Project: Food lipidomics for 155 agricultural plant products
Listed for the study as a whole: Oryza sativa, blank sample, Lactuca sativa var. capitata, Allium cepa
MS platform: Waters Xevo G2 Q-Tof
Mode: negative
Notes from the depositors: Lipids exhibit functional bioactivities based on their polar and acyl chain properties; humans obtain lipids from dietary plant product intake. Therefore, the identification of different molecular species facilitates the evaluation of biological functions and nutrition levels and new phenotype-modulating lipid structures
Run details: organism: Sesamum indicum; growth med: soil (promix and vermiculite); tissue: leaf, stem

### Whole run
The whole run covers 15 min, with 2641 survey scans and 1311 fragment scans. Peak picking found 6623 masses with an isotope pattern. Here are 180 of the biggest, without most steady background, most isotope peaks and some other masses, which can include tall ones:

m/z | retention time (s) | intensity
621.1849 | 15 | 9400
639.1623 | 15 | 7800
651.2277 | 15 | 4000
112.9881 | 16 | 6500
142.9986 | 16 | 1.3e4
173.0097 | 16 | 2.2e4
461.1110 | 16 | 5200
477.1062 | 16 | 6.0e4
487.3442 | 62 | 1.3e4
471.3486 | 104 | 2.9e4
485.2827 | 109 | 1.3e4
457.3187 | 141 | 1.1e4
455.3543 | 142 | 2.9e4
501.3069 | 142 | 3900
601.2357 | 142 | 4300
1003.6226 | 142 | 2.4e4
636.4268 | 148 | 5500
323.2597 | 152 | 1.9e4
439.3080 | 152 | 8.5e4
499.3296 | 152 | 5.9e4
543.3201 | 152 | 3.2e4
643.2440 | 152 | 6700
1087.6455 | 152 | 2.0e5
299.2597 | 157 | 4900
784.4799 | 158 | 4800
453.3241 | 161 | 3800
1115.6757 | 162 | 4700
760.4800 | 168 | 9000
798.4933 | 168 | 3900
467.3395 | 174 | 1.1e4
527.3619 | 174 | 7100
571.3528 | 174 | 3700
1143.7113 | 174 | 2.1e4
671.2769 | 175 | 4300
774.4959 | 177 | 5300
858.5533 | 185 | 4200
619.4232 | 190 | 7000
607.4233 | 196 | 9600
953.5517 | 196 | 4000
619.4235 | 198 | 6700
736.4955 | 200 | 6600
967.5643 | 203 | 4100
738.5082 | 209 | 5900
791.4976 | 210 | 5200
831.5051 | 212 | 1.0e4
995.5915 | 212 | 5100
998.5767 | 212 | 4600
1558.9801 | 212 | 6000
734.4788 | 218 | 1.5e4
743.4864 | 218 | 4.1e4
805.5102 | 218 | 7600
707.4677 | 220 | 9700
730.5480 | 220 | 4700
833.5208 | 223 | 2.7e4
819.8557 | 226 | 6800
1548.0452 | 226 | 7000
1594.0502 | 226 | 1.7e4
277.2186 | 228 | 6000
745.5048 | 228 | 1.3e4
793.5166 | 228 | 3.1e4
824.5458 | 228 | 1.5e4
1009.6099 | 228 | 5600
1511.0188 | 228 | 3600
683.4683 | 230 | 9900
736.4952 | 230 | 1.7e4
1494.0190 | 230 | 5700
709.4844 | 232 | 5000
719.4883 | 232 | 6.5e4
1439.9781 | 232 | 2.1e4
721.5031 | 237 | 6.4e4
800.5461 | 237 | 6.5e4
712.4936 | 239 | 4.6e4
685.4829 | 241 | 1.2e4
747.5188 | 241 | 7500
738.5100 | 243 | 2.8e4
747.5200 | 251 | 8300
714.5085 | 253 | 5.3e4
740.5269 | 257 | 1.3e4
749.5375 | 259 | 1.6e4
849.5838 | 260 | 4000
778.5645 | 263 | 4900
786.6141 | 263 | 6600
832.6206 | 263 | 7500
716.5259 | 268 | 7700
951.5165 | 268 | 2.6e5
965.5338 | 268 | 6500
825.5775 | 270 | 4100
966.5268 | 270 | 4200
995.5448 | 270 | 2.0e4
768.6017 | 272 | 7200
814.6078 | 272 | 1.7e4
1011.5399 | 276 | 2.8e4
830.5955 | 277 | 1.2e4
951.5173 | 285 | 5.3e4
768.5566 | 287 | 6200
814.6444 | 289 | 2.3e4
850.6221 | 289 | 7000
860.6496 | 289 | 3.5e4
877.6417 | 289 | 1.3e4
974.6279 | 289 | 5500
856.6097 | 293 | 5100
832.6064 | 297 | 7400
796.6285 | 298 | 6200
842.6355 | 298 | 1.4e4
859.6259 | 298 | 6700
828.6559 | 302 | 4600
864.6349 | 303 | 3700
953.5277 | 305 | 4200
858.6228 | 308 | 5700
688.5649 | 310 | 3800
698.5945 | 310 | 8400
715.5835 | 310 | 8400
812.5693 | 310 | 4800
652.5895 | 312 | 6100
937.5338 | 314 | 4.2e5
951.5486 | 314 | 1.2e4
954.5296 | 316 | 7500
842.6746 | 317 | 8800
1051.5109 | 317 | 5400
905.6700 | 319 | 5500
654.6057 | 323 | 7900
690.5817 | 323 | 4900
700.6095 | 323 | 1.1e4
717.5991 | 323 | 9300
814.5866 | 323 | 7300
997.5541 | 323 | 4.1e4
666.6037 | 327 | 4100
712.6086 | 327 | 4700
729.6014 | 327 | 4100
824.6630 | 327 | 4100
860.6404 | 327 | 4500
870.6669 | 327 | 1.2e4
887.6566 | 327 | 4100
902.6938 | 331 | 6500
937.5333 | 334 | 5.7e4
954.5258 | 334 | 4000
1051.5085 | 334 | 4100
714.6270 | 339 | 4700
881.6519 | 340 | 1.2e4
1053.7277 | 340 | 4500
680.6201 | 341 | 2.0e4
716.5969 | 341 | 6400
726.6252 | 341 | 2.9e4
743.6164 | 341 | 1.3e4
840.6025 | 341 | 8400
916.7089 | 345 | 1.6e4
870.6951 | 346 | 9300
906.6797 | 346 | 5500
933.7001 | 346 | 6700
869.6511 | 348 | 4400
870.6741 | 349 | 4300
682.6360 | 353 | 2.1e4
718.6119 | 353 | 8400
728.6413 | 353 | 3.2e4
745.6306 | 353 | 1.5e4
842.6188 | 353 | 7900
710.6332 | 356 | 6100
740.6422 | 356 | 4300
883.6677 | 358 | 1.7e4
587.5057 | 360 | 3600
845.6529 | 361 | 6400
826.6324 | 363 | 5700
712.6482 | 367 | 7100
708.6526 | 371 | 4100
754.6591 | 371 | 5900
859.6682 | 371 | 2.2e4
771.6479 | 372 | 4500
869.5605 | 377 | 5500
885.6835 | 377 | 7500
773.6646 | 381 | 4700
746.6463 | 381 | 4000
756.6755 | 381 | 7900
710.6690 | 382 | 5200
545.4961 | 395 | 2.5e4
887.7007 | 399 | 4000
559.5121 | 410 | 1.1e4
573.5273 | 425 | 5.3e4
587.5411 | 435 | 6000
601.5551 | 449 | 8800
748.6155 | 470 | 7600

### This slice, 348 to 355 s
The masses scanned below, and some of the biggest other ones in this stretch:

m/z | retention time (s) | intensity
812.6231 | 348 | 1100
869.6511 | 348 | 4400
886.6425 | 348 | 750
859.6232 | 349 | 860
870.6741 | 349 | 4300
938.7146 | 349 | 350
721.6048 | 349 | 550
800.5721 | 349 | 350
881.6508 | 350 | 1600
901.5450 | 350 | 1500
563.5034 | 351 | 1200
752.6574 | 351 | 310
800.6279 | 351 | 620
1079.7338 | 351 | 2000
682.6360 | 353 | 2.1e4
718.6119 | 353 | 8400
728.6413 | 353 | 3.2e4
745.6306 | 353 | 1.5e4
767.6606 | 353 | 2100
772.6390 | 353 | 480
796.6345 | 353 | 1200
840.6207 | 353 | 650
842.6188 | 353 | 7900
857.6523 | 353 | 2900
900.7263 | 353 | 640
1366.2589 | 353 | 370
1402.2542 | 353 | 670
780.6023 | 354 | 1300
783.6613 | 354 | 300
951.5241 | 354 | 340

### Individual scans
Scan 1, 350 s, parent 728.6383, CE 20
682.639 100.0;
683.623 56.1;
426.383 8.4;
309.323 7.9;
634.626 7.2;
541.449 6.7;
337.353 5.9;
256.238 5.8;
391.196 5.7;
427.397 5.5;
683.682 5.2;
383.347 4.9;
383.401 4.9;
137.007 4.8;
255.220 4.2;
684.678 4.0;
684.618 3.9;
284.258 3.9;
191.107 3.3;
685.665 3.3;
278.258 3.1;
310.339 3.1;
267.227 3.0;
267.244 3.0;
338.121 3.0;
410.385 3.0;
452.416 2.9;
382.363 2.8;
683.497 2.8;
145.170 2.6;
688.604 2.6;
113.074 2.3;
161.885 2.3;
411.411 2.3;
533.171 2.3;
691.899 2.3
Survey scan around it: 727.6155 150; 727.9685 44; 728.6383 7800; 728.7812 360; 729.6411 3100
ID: Ion formula probably C43H86NO7-.
Fragment ions:
683.623 = C42H83O6- (loss of CH3NO)
682.639 = C42H84NO5- (loss of CH2O2)
541.449 = C32H61O6- (loss of C11H25NO)

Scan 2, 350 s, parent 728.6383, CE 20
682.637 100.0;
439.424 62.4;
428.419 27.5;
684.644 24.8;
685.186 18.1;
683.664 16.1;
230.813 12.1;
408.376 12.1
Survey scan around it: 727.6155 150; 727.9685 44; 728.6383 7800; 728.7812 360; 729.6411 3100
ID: The ion is C43H86NO7-. This scan alone may not settle the call.

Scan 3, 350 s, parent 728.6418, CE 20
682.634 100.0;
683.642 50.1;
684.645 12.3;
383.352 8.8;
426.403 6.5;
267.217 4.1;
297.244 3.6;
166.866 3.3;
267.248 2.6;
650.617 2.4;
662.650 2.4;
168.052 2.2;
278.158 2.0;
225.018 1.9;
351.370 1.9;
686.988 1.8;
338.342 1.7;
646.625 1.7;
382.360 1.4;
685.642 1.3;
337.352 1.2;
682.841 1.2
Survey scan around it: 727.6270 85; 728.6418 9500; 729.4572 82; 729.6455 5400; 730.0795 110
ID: The ion is C43H86NO7-. Likely class: Sphingolipids.
Fragment ions:
682.634 = C42H84NO5- (loss of CH2O2)
383.352 = C24H47O3-

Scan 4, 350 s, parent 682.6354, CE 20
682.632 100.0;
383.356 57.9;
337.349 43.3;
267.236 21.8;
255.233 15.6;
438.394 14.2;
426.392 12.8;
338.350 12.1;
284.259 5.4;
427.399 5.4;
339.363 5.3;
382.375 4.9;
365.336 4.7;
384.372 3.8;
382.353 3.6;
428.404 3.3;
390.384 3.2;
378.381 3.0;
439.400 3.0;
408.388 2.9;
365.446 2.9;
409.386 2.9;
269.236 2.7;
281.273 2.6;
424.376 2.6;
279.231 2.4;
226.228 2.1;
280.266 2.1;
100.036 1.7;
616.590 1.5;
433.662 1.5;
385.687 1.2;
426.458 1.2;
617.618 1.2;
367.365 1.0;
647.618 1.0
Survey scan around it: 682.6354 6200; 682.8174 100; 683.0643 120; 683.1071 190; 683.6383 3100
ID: Elutes with scan 1, and the two masses fit one molecule, C42H85NO5, as [M+HCOO]- there and [M-H]- here. Tentatively the lipid Cer 42:0;O4 (C42H85NO5, [M-H]-).
Fragment ions:
682.632 = C42H84NO5- precursor
438.394 = C27H52NO3-
426.392 = C26H52NO3-
408.388 = C26H50NO2-
383.356 = C24H47O3-
339.363 = C23H47O-
337.349 = C23H45O-
284.259 = C17H34NO2-
267.236 = C17H31O2-
255.233 = C16H31O2-

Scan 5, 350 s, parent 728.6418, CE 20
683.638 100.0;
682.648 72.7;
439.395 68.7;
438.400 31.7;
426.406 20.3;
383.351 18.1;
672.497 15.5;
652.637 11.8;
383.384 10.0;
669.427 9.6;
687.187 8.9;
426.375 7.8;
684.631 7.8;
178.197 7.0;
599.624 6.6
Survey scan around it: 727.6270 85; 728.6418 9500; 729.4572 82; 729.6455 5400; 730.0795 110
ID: Elutes with scan 4, and together they fit one molecule, C42H85NO5, as [M-H]- there and [M+HCOO]- here. That would make the ion C43H86NO7-.

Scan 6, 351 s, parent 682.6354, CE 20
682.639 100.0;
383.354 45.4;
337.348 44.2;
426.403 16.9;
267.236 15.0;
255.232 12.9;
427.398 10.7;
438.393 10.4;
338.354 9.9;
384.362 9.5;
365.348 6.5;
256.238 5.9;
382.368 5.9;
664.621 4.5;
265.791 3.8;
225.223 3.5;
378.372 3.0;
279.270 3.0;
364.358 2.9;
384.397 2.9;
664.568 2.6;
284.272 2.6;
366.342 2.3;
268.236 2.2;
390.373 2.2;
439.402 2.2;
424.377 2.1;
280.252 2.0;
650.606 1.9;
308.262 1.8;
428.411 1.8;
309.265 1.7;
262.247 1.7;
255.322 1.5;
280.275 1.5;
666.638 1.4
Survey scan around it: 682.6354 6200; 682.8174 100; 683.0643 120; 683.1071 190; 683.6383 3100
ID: Elutes with scan 1, and the two masses fit one molecule, C42H85NO5, as [M+HCOO]- there and [M-H]- here. Tentatively the lipid Cer 42:0;O4 (C42H85NO5, [M-H]-).
Fragment ions:
682.639 = C42H84NO5- precursor
664.621 = C42H82NO4- (loss of H2O)
650.606 = C41H80NO4- (loss of CH4O)
438.393 = C27H52NO3-
424.377 = C26H50NO3-
383.354 = C24H47O3-
382.368 = C24H48NO2-
378.372 = C25H48NO-
366.342 = C23H44NO2-
364.358 = C24H46NO-
337.348 = C23H45O-
308.262 = C19H34NO2-
279.270 = C19H35O-
255.232 = C16H31O2-
225.223 = C15H29O-

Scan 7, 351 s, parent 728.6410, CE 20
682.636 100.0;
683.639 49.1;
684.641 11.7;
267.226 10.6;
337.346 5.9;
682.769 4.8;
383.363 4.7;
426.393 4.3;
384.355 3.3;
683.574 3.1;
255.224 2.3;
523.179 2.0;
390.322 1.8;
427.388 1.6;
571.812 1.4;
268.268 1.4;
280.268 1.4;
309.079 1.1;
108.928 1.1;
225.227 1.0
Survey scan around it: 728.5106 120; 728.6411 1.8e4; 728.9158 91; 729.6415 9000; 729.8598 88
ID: Elutes with scan 4, and the two masses fit one molecule, C42H85NO5, as [M-H]- there and [M+HCOO]- here. So this ion is probably C43H86NO7-.
Fragment ions:
682.636 = C42H84NO5- (loss of CH2O2)
426.393 = C26H52NO3-
337.346 = C23H45O-

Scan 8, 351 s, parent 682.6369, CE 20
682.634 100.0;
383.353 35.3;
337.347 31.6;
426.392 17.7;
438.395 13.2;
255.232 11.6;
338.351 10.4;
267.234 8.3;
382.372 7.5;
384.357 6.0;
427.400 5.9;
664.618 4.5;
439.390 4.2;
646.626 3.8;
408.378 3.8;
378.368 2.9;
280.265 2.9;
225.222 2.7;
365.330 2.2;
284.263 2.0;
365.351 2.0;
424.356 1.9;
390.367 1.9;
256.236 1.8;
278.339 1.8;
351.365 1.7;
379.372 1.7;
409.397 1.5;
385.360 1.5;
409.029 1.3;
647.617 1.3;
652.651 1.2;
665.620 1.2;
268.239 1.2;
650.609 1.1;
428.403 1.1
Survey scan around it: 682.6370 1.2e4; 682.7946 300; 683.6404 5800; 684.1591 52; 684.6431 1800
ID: Elutes with scan 1, and the two masses fit one molecule, C42H85NO5, as [M+HCOO]- there and [M-H]- here. Tentatively the lipid Cer 42:0;O4 (C42H85NO5, [M-H]-).
Fragment ions:
682.634 = C42H84NO5- precursor
438.395 = C27H52NO3-
383.353 = C24H47O3-
382.372 = C24H48NO2-
351.365 = C24H47O-
337.347 = C23H45O-
284.263 = C17H34NO2-
280.265 = C18H34NO-
267.234 = C17H31O2-
255.232 = C16H31O2-
225.222 = C15H29O-

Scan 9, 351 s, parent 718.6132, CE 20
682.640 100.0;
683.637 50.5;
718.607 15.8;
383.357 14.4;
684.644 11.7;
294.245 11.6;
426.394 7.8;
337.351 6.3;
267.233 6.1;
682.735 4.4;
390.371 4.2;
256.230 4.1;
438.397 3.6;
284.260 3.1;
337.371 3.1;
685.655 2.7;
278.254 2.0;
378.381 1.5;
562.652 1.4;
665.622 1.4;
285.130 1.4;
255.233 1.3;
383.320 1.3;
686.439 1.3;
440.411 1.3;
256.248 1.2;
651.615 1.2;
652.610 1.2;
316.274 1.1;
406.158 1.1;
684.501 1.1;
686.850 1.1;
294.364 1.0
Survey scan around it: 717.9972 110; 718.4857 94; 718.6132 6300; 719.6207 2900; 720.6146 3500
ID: Comes out with scan 4, and together they fit one molecule, C42H85NO5, as [M-H]- there and [M+Cl]- here. Tentatively the lipid Cer 42:0;O4 (C42H85NO5, [M+Cl]-). Another ion of the same compound would help confirm this.
Fragment ions:
718.607 = C42H85ClNO5- precursor
682.640 = C42H84NO5- (loss of HCl)
426.394 = C26H52NO3-
390.371 = C26H48NO-
337.351 = C23H45O-
294.245 = C18H32NO2-
267.233 = C17H31O2-
256.230 = C15H30NO2-

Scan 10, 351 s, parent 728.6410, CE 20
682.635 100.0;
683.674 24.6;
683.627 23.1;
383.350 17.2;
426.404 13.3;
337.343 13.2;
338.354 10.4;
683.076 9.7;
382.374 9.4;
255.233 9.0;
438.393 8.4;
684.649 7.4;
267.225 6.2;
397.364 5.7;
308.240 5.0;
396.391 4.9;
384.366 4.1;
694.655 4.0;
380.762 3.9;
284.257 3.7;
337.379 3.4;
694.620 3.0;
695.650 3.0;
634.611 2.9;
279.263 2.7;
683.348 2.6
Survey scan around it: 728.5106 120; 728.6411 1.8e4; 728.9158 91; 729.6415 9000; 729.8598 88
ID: Elutes with scan 4, and the two masses fit one molecule, C42H85NO5, as [M-H]- there and [M+HCOO]- here. So this ion is probably C43H86NO7-.
Fragment ions:
684.649 = C42H86NO5- (loss of CO2)
683.627 = C42H83O6- (loss of CH3NO)
682.635 = C42H84NO5- (loss of CH2O2)
438.393 = C27H52NO3-
384.366 = C27H46N-
308.240 = C22H30N-
255.233 = C16H31O2-

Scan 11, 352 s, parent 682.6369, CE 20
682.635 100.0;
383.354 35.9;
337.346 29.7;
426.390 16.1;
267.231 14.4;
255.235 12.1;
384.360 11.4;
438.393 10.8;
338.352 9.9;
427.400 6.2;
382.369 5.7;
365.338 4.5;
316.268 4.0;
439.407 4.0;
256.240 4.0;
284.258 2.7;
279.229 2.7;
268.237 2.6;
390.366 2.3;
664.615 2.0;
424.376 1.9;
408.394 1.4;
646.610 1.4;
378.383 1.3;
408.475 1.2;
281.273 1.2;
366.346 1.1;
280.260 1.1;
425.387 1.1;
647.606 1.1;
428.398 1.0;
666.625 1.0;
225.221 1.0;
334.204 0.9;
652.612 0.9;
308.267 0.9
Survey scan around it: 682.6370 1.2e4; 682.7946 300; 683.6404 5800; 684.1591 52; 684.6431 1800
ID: Elutes with scan 1, and the two masses fit one molecule, C42H85NO5, as [M+HCOO]- there and [M-H]- here. Tentatively the lipid Cer 42:0;O4 (C42H85NO5, [M-H]-).
Fragment ions:
682.635 = C42H84NO5- precursor
438.393 = C27H52NO3-
383.354 = C24H47O3-
382.369 = C24H48NO2-
337.346 = C23H45O-
316.268 = C21H34NO-
284.258 = C17H34NO2-
267.231 = C17H31O2-
255.235 = C16H31O2-

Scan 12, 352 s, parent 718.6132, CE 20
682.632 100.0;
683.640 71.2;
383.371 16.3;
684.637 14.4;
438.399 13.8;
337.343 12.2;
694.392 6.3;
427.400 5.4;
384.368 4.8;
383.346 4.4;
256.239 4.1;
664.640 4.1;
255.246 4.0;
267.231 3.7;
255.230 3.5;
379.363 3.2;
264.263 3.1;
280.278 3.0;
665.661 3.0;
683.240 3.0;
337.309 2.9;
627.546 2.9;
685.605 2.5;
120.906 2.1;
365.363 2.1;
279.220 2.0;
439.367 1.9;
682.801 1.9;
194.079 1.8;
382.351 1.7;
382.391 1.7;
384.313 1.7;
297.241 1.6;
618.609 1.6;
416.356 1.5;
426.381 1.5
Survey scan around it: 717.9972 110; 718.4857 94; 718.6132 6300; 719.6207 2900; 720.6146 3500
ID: Appears at about the same time as scan 4, and together they fit one molecule, C42H85NO5, as [M-H]- there and [M+Cl]- here. Tentatively the lipid Cer 42:0;O4 (C42H85NO5, [M+Cl]-). Another ion of the same compound would help confirm this.
Fragment ions:
682.632 = C42H84NO5- (loss of HCl)
383.371 = C28H47-
383.346 = C25H48Cl-

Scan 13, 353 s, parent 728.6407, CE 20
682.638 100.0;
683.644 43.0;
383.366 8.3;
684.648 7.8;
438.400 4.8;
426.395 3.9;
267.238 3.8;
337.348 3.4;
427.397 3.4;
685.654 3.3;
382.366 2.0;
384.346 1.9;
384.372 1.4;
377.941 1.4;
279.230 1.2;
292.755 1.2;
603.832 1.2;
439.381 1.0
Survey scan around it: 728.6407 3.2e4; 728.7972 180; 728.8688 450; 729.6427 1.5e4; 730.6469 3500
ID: Appears at about the same time as scan 4, and the two masses fit one molecule, C42H85NO5, as [M-H]- there and [M+HCOO]- here. The ion is then C43H86NO7-.
Fragment ions:
682.638 = C42H84NO5- (loss of CH2O2)
438.400 = C27H52NO3-
383.366 = C28H47-

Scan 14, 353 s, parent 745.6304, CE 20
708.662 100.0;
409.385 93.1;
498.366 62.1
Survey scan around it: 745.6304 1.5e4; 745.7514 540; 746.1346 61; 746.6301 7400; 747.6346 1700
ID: Comes out with scan 4, and together they fit one molecule, C42H85NO5, as [M-H]- there and [M+NO3]- here. Without that clue: Ion formula probably C47H85O6-. This scan alone may not settle the call. Some main peaks are unassigned, so the spectrum may be mixed.

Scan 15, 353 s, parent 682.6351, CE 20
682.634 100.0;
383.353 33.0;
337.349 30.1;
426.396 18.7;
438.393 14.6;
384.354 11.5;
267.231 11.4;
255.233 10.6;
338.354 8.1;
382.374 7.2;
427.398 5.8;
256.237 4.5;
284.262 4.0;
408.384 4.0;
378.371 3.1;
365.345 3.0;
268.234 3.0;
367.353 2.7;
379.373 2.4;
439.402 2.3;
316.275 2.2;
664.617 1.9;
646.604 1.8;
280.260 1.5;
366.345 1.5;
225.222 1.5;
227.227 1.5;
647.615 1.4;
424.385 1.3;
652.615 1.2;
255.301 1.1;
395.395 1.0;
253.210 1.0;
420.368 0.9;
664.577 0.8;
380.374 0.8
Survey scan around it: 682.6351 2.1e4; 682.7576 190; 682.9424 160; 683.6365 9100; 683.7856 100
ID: Appears at about the same time as scan 1, and the two masses fit one molecule, C42H85NO5, as [M+HCOO]- there and [M-H]- here. Tentatively the lipid Cer 42:0;O4 (C42H85NO5, [M-H]-).
Fragment ions:
682.634 = C42H84NO5- precursor
438.393 = C27H52NO3-
426.396 = C26H52NO3-
408.384 = C26H50NO2-
383.353 = C24H47O3-
365.345 = C24H45O2-
337.349 = C23H45O-
284.262 = C17H34NO2-
255.233 = C16H31O2-
225.222 = C15H29O-

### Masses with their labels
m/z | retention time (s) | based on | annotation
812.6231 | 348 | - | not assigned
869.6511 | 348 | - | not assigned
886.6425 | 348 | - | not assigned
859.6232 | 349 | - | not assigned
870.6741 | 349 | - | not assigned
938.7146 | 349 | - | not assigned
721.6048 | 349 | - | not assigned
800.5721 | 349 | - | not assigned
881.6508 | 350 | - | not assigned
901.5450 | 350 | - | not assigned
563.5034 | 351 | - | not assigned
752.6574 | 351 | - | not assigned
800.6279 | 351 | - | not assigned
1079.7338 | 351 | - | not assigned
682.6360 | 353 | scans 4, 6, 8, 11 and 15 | tentatively Cer 42:0;O4, C42H85NO5 [M-H]-
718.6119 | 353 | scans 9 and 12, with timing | probably [M+Cl]- of the molecule that gives 682.6360 (tentatively Cer 42:0;O4)
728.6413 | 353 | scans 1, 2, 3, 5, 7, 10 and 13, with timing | probably [M+HCOO]- of the molecule that gives 682.6360 (tentatively Cer 42:0;O4)
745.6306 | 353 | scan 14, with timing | tentatively C47H85O6- (the spectrum may be mixed), though it may just be [M+NO3]- of the molecule that gives 682.6360 (tentatively Cer 42:0;O4)
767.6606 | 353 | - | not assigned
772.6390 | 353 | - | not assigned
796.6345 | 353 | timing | probably [M+CF3COO]- of the molecule that gives 682.6360 (tentatively Cer 42:0;O4)
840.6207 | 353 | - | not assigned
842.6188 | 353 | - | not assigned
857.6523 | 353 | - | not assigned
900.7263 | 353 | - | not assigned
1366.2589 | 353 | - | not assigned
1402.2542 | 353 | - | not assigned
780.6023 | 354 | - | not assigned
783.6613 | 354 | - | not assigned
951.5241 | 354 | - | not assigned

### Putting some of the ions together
- At 353 s, 4 masses probably come from one molecule, tentatively Cer 42:0;O4 (C42H85NO5): 682.6360 [M-H]-, 728.6413 [M+HCOO]-, 718.6119 [M+Cl]- and 796.6345 [M+CF3COO]-.